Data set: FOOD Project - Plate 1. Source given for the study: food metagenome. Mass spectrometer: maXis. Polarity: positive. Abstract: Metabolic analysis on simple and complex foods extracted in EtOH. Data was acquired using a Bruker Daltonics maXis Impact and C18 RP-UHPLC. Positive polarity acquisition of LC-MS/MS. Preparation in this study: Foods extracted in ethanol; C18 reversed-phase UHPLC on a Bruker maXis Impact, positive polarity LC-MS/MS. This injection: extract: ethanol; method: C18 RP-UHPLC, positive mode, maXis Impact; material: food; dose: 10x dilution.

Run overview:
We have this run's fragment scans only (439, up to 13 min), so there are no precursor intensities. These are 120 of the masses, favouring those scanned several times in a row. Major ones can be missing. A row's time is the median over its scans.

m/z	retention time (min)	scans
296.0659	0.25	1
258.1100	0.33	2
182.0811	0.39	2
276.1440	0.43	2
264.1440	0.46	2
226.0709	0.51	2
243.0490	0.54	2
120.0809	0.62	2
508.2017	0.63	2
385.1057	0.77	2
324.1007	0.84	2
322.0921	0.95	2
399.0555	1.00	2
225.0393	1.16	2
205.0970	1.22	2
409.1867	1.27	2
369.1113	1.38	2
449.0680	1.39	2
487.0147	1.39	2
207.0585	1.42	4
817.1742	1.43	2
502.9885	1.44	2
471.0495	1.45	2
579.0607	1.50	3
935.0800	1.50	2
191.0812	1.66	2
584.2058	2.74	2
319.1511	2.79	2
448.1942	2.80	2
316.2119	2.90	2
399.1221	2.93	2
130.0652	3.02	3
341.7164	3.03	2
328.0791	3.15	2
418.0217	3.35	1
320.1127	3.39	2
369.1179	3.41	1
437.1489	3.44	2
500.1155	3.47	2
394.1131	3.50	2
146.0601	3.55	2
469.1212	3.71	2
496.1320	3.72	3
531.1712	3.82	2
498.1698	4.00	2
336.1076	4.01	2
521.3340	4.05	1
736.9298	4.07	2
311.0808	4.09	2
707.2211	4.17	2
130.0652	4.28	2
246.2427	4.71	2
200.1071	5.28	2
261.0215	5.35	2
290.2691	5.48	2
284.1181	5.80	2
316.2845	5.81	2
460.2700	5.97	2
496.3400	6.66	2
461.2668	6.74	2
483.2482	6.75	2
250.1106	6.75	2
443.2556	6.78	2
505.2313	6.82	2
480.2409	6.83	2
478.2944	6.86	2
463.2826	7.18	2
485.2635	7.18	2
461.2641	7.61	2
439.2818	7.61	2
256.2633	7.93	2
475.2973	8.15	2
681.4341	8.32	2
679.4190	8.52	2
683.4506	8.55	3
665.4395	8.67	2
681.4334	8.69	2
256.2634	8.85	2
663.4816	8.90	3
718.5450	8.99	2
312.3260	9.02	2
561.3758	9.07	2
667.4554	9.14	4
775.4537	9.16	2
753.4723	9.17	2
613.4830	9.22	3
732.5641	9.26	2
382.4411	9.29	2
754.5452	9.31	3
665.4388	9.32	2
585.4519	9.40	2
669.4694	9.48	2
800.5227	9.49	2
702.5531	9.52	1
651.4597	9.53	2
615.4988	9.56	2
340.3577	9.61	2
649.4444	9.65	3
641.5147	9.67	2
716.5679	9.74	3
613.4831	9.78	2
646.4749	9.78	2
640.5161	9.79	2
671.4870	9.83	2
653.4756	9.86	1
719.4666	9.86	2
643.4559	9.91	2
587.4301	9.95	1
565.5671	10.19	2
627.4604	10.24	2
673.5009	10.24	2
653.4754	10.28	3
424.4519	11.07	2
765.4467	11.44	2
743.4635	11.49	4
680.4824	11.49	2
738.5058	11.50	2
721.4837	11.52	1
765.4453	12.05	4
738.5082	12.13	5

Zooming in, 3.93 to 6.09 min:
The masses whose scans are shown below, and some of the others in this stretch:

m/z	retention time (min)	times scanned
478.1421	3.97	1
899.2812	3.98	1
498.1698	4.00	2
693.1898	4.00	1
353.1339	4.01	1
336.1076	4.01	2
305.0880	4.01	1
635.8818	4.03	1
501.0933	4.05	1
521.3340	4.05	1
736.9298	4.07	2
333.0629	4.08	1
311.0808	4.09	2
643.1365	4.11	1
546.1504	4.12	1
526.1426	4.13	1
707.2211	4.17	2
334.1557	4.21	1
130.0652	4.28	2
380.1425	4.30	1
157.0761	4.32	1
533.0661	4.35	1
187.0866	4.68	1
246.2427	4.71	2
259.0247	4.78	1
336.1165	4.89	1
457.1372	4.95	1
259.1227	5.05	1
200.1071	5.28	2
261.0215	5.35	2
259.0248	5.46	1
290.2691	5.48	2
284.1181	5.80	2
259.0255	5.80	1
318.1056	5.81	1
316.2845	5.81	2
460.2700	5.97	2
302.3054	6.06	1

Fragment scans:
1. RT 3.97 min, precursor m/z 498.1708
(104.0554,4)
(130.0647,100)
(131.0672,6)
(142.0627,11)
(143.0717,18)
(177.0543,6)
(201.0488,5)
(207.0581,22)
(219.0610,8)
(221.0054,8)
Best ion formula, uncertain: C25H28N3O6S+.
Assigned peaks: m/z 219.0610 C7H11N2O6+; m/z 207.0581 C10H11N2OS+; m/z 201.0488 C11H9N2S+; m/z 177.0543 C10H9O3+; m/z 130.0647 C9H8N+

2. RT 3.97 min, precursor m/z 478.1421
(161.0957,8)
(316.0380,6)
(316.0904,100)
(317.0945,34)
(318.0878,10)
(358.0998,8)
Precursor loses C6H10O5 to 316.0904.

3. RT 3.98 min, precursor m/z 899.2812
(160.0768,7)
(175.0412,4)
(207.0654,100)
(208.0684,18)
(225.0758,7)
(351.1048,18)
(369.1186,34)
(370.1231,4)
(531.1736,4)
Composition C40H51O23+; not identified further.
Assigned peaks: m/z 369.1186 C17H21O9+; m/z 225.0758 C11H13O5+; m/z 207.0654 C11H11O4+

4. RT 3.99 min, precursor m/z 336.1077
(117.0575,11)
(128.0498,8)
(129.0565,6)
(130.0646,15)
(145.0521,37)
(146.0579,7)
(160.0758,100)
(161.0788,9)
[M+H]+ of C16H17NO7; a weak lead is COn1cc(CC2(O)C(=O)OC3C(O)COC32O)c2ccccc21 or something close to it.
Assigned peaks: m/z 160.0758 C10H10NO+; m/z 145.0521 C9H7NO+•; m/z 130.0646 C9H8N+; m/z 128.0498 C9H6N+; m/z 117.0575 C8H7N+•

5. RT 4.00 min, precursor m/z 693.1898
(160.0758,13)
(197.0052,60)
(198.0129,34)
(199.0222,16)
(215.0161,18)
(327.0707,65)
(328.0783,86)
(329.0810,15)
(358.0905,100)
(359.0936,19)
Comes out with scan 4, and the two masses fit one molecule, C16H17NO7, as [M+H]+ there and [2M+Na]+ here. So this ion is probably C32H34N2NaO14+.
Assigned peaks: m/z 358.0905 C16H17NNaO7+; m/z 328.0783 C15H15NNaO6+; m/z 327.0707 C14H15O9+; m/z 215.0161 C6H8NaO7+; m/z 199.0222 C6H8NaO6+; m/z 197.0052 C6H6NaO6+; m/z 160.0758 C10H10NO+

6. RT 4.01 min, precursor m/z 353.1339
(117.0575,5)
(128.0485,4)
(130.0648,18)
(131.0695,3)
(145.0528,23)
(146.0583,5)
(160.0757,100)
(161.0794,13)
Appears at about the same time as scan 4, and the two masses fit one molecule, C16H17NO7, as [M+H]+ there and [M+NH4]+ here. So this ion is probably C16H21N2O7+.
Assigned peaks: m/z 160.0757 C10H10NO+; m/z 145.0528 C9H7NO+•; m/z 130.0648 C9H8N+

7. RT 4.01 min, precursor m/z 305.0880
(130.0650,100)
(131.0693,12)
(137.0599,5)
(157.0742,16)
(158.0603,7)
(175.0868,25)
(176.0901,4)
Tentative formulas, best first: C13H13N4O5+ 0.66. If right, neutral C13H12N4O5, [M+H]+. Under C13H13N4O5+: fragment formulas: 175.0868 C10H11N2O+, 158.0603 C10H8NO+, 137.0599 C8H9O2+, 130.0650 C9H8N+.

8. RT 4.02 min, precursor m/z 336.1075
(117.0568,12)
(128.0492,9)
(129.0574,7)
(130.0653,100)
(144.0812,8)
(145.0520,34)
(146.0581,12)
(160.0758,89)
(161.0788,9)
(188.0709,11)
[M+H]+ of C16H17NO7; a weak lead is COn1cc(CC2(O)C(=O)OC3C(O)COC32O)c2ccccc21 or something close to it.
Assigned peaks: m/z 188.0709 C11H10NO2+; m/z 160.0758 C10H10NO+; m/z 145.0520 C9H7NO+•; m/z 144.0812 C10H10N+; m/z 130.0653 C9H8N+; m/z 128.0492 C9H6N+; m/z 117.0568 C8H7N+•

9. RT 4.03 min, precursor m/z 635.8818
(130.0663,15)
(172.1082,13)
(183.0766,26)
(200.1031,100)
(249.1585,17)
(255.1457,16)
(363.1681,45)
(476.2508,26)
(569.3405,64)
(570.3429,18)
Low-mass fragments fit 172.1082 C7H14N3O2+.

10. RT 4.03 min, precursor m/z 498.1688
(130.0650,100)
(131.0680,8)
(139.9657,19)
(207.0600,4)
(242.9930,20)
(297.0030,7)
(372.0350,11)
C25H28N3O6S+; most likely C25H27N3O6S as [M+H]+. No structure assigned. This scan alone may not settle the call.
Assigned peaks: m/z 139.9657 CH2NO5S+; m/z 130.0650 C9H8N+

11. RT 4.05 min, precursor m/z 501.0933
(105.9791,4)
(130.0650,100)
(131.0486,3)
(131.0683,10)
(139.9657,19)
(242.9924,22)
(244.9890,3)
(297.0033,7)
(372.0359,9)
Low-mass fragments fit 130.0650 C9H8N+.

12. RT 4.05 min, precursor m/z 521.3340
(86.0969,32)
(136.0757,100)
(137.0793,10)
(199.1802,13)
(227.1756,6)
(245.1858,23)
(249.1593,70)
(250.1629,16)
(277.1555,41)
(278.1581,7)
Low-mass fragments fit 136.0757 C8H10NO+, 86.0969 C5H12N+.

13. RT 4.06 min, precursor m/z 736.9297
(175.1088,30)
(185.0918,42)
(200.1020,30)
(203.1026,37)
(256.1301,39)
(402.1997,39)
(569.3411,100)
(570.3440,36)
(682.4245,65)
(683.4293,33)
Not annotated.

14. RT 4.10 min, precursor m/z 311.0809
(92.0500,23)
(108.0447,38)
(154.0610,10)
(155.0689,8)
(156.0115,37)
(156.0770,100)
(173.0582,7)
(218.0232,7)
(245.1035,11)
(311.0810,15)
[M+H]+ of C12H14N4O4S, probably Sulfadimethoxine, COc1cc(NS(=O)(=O)c2ccc(N)cc2)nc(OC)n1. Likely class: Benzene and substituted derivatives.
Candidates for C12H14N4O4S [M+H]+, with the chance of each: Sulfadimethoxine, COc1cc(NS(=O)(=O)c2ccc(N)cc2)nc(OC)n1, p=0.79; sulphamoprine, COc1cc(OC)nc(NS(=O)(=O)c2ccc(N)cc2)n1, p=0.09; Sulfadoxine, COc1ncnc(NS(=O)(=O)c2ccc(N)cc2)c1OC, p=0.05; not listed, p=0.07
Assigned peaks: m/z 311.0810 precursor; m/z 245.1035 C12H13N4O2+ loss of H2O2S; m/z 218.0232 C6H8N3O4S+ (piece *S(=O)(=O)Nc1cc(OC)nc(OC)n1); m/z 156.0770 C6H10N3O2+ (piece *Nc1cc(OC)nc(OC)n1); m/z 156.0115 C6H6NO2S+ (piece *S(=O)(=O)c1ccc(N)cc1); m/z 154.0610 C6H8N3O2+ (piece *Nc1cc(OC)nc(OC)n1); m/z 108.0447 C6H6NO+; m/z 92.0500 C6H6N+ (piece *c1ccc(N)cc1)

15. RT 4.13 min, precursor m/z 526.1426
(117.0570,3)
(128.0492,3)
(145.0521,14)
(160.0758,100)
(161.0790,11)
Tentative formulas, best first: C23H25N3NaO10+ 0.11.

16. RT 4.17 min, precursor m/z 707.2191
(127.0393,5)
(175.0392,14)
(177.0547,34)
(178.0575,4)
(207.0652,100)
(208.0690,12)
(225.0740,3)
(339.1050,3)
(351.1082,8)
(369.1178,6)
Composition C33H39O17+; not identified further. Likely class: Cinnamic acids and derivatives.
Candidates for C33H40O18 [M+H-H2O]+, with the chance of each: 2-Feruloyl-1-sinapoylgentiobiose, COc1cc(C=CC(=O)OC2C(OC(=O)C=Cc3cc(OC)c(O)c(OC)c3)OC(COC3OC(CO)C(O)C(O)C3O)C(O)C2O)ccc1O, p=0.06; Arillanin A, COc1cc(C=CC(=O)OC2C(O)C(CO)OC2(CO)OC2OC(COC(=O)C=Cc3cc(OC)c(O)c(OC)c3)C(O)C(O)C2O)ccc1O, p=0.04; COc1cc(C=CC(=O)OC2C(O)C(CO)OC(OC3(CO)OC(COC(=O)C=Cc4cc(OC)c(O)c(OC)c4)C(O)C3O)C2O)ccc1O, p=0.03; not listed, p=0.87
Assigned peaks: m/z 369.1178 C17H21O9+; m/z 351.1082 C17H19O8+; m/z 207.0652 C11H11O4+; m/z 177.0547 C10H9O3+; m/z 175.0392 C10H7O3+; m/z 127.0393 C6H7O3+

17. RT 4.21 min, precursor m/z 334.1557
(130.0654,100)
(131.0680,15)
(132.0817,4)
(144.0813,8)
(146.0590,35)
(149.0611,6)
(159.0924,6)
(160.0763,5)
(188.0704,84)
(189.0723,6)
[M+H]+ of C20H19N3O2; best candidate, uncertain: O=C(O)C(Cc1c[nH]c2ccccc12)NCc1c[nH]c2ccccc12. Likely class: Indoles and derivatives.
Candidates for C20H19N3O2 [M+H]+, with the chance of each: O=C(O)C(Cc1c[nH]c2ccccc12)NCc1c[nH]c2ccccc12, p=0.63; not listed, p=0.37
Assigned peaks: m/z 188.0704 C11H10NO2+; m/z 160.0763 C10H10NO+; m/z 159.0924 C10H11N2+; m/z 144.0813 C10H10N+; m/z 132.0817 C9H10N+; m/z 130.0654 C9H8N+

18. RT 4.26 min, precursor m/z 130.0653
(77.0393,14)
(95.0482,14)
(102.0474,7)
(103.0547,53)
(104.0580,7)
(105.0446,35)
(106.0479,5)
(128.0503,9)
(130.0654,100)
Quinoline, C9H7N, [M+H]+, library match (level 2). SMILES c1ccc2ncccc2c1 The spectrum does not separate it from Isoquinoline (c1ccc2cnccc2c1). (Organoheterocyclic compounds / Quinolines and derivatives).
Assigned peaks: m/z 130.0654 precursor; m/z 103.0547 C8H7+ loss of HCN; m/z 102.0474 C8H6+•; m/z 77.0393 C6H5+ loss of C3H3N

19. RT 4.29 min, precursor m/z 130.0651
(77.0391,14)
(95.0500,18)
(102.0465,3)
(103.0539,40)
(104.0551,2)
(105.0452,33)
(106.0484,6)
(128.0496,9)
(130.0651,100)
[M+H]+ of Quinoline (C9H7N); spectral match. c1ccc2ncccc2c1 The spectrum does not separate it from Isoquinoline (c1ccc2cnccc2c1). Belongs to Organoheterocyclic compounds > Quinolines and derivatives.
Assigned peaks: m/z 130.0651 precursor; m/z 103.0539 C8H7+ loss of HCN; m/z 77.0391 C6H5+ loss of C3H3N

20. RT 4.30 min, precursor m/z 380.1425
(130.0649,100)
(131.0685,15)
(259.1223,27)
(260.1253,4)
Best ion formula, uncertain: C21H22N3O2S+.
Candidates for C21H21N3O2S [M+H]+, with the chance of each: NC(CSCc1c(Cc2c[nH]c3ccccc23)[nH]c2ccccc12)C(=O)O, p=0.39; not listed, p=0.61
Assigned peaks: m/z 259.1223 C18H15N2+; m/z 130.0649 C9H8N+

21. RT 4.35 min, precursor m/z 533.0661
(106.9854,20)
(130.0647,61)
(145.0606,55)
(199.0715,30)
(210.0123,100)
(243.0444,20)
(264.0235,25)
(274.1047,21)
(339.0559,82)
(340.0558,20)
Low-mass fragments fit 145.0606 C5H9N2O3+, 130.0647 C9H8N+.

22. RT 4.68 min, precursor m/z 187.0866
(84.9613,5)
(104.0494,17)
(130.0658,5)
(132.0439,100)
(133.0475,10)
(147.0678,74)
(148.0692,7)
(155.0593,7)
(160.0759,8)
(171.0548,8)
C11H11N2O+; most likely C11H10N2O as [M+H]+. No structure assigned. Likely class: Indoles and derivatives.
Candidates for C11H10N2O [M+H]+, with the chance of each: 2-(5-methoxy-1H-indol-3-yl)acetonitrile, COc1ccc2[nH]cc(CC#N)c2c1, p=0.44; COc1ccc2c(CC#N)c[nH]c2c1, p=0.13; Caulilexin C, COn1cc(CC#N)c2ccccc21, p=0.04; COc1cccc2[nH]cc(CC#N)c12, p=0.04; not listed, p=0.35
Assigned peaks: m/z 171.0548 C10H7N2O+ loss of CH4; m/z 160.0759 C10H10NO+ loss of HCN; m/z 147.0678 C9H9NO+•; m/z 132.0439 C8H6NO+ loss of C3H5N; m/z 130.0658 C9H8N+ loss of C2H3NO; m/z 104.0494 C7H6N+ loss of C4H5NO

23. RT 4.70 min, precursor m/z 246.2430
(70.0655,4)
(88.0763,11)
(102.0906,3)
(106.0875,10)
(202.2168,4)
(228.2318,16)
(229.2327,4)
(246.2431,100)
Composition C14H32NO2+; not identified further. Likely class: Fatty Acyls.
Assigned peaks: m/z 246.2431 precursor; m/z 228.2318 C14H30NO+ loss of H2O; m/z 202.2168 C12H28NO+ loss of C2H4O

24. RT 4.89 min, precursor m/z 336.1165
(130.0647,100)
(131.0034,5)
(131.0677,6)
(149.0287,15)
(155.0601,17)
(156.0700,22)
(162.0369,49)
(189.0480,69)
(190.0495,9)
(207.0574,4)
C19H18N3OS+; most likely C19H17N3OS as [M+H]+. No structure assigned.
Candidates for C19H17N3OS [M+H]+, with the chance of each: O=C(CSc1nccn1-c1ccccc1)N1CCc2ccccc21, p=0.29; not listed, p=0.71
Assigned peaks: m/z 189.0480 C10H9N2S+; m/z 162.0369 C9H8NS+; m/z 155.0601 C10H7N2+; m/z 149.0287 C8H7NS+•; m/z 130.0647 C9H8N+

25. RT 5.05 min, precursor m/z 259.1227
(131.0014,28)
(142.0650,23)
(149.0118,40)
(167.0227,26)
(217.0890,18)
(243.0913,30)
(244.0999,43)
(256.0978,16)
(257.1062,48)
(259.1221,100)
No confident match or formula.

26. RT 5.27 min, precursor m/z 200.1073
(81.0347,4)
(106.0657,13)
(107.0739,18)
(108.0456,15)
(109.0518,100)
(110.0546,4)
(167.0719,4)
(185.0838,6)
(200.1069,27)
[M+H]+ of C13H13NO; a weak lead is 3-(4-methylanilino)phenol, Cc1ccc(Nc2cccc(O)c2)cc1 or something close to it. Likely class: Benzene and substituted derivatives.
Assigned peaks: m/z 200.1069 precursor; m/z 109.0518 C6H7NO+•; m/z 107.0739 C7H9N+•; m/z 106.0657 C7H8N+ loss of C6H6O

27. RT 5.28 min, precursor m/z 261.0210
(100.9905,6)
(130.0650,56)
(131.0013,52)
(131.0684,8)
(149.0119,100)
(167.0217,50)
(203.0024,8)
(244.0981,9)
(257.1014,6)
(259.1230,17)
Unassigned.

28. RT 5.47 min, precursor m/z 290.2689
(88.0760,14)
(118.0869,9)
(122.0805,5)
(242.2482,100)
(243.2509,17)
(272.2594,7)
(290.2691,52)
C16H36NO3+; most likely C16H35NO3 as [M+H]+. No structure assigned. Likely class: Organonitrogen compounds.
Candidates for C16H35NO3 [M+H]+, with the chance of each: N,N-bis(2-hydroxyethyl)dodecan-1-amine oxide, CCCCCCCCCCCC[N+]([O-])(CCO)CCO, p=0.46; not listed, p=0.54
Assigned peaks: m/z 290.2691 precursor; m/z 272.2594 C16H34NO2+ loss of H2O; m/z 242.2482 C15H32NO+ loss of CH4O2; m/z 122.0805 C4H12NO3+; m/z 118.0869 C5H12NO2+; m/z 88.0760 C4H10NO+

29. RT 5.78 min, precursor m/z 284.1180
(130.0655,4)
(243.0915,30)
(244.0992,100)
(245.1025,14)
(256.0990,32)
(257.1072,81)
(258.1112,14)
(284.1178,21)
Composition C19H14N3+; not identified further.
Assigned peaks: m/z 284.1178 precursor; m/z 257.1072 C18H13N2+ loss of HCN; m/z 256.0990 C18H12N2+•; m/z 244.0992 C17H12N2+•; m/z 243.0915 C17H11N2+ loss of C2H3N

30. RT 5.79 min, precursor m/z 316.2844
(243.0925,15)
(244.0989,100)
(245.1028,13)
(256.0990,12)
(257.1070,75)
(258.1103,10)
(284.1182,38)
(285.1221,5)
Best ion formula, uncertain: C18H38NO3+. This scan alone may not settle the call. Some main peaks are unassigned, so the spectrum may be mixed.

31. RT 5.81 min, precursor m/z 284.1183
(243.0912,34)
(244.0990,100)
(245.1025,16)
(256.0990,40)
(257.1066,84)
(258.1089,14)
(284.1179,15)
Composition C19H14N3+; not identified further.
Assigned peaks: m/z 284.1179 precursor; m/z 257.1066 C18H13N2+ loss of HCN; m/z 256.0990 C18H12N2+•; m/z 244.0990 C17H12N2+•; m/z 243.0912 C17H11N2+ loss of C2H3N

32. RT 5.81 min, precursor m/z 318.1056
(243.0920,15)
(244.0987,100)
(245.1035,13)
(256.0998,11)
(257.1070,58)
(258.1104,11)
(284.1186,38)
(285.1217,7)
C19H16N3S+; most likely C19H15N3S as [M+H]+. No structure assigned.
Assigned peaks: m/z 284.1186 C19H14N3+ loss of H2S; m/z 257.1070 C18H13N2+ loss of CH3NS; m/z 256.0998 C18H12N2+•; m/z 244.0987 C17H12N2+•; m/z 243.0920 C17H11N2+ loss of C2H5NS

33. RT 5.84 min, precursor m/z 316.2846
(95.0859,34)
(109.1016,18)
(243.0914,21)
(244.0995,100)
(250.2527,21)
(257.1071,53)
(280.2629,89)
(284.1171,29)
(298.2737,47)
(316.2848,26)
Best ion formula, uncertain: C18H38NO3+.
Assigned peaks: m/z 316.2848 precursor; m/z 298.2737 C18H36NO2+ loss of H2O; m/z 280.2629 C18H34NO+ loss of 2 H2O; m/z 250.2527 C17H32N+; m/z 109.1016 C8H13+; m/z 95.0859 C7H11+

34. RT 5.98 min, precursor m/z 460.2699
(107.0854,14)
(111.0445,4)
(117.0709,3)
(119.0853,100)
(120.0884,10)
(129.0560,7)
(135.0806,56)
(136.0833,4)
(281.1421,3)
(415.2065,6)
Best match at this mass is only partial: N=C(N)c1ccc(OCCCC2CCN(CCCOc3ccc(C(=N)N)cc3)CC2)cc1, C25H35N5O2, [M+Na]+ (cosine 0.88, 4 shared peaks). Low-mass fragments fit 135.0806 C9H11O+, 119.0853 C9H11+, 107.0854 C8H11+.

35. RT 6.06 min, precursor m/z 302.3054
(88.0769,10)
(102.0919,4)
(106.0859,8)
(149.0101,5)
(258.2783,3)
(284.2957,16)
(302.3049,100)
Composition C18H40NO2+; not identified further.
Assigned peaks: m/z 302.3049 precursor; m/z 284.2957 C18H38NO+ loss of H2O; m/z 258.2783 C16H36NO+ loss of C2H4O

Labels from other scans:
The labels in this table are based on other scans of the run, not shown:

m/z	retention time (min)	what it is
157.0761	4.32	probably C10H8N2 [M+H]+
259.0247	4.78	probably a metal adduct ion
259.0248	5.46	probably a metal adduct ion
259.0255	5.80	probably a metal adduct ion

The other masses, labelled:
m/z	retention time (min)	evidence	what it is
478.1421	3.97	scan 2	no label
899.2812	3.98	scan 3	C40H51O23+
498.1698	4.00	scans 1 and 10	probably C25H27N3O6S [M+H]+
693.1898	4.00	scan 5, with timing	probably [2M+Na]+ of the molecule that gives 336.1076 (tentatively COn1cc(CC2(O)C(=O)OC3C(O)COC32O)c2ccccc21 or an isomer)
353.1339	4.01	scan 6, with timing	probably [M+NH4]+ of the molecule that gives 336.1076 (tentatively COn1cc(CC2(O)C(=O)OC3C(O)COC32O)c2ccccc21 or an isomer)
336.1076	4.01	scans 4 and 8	tentatively COn1cc(CC2(O)C(=O)OC3C(O)COC32O)c2ccccc21 or an isomer, C16H17NO7 [M+H]+
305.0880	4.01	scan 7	no label
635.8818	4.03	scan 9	no label
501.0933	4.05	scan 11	no label
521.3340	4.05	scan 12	no label
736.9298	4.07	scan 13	no label
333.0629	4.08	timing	probably [M+Na]+ of the molecule that gives 311.0808 (likely Sulfadimethoxine), often an added standard
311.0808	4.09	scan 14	likely Sulfadimethoxine, C12H14N4O4S [M+H]+, often an added standard
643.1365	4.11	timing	probably [2M+Na]+ of the molecule that gives 311.0808 (likely Sulfadimethoxine), often an added standard
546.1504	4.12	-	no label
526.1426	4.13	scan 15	no label
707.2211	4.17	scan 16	C33H39O17+
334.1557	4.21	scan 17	tentatively O=C(O)C(Cc1c[nH]c2ccccc12)NCc1c[nH]c2ccccc12, C20H19N3O2 [M+H]+
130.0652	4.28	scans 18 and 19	putatively Quinoline or an isomer, C9H7N [M+H]+
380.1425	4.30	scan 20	tentatively C21H22N3O2S+
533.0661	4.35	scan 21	no label
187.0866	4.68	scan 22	probably C11H10N2O [M+H]+
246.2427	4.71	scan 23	C14H32NO2+
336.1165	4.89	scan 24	probably C19H17N3OS [M+H]+
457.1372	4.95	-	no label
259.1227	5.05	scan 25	no label
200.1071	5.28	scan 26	tentatively 3-(4-methylanilino)phenol or an isomer, C13H13NO [M+H]+
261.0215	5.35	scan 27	no label
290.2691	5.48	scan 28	probably C16H35NO3 [M+H]+
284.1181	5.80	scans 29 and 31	C19H14N3+
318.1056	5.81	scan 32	probably C19H15N3S [M+H]+
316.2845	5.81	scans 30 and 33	tentatively C18H38NO3+ (the spectrum may be mixed)
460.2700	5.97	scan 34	no label
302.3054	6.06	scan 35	C18H40NO2+

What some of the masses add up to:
- At 4.01 min, 3 masses probably come from one molecule, tentatively COn1cc(CC2(O)C(=O)OC3C(O)COC32O)c2ccccc21 or an isomer (C16H17NO7): 336.1076 [M+H]+, 353.1339 [M+NH4]+ and 693.1898 [2M+Na]+.
- At 4.09 min, 3 masses probably come from one molecule, likely Sulfadimethoxine (C12H14N4O4S), often an added standard: 311.0808 [M+H]+, 333.0629 [M+Na]+ and 643.1365 [2M+Na]+.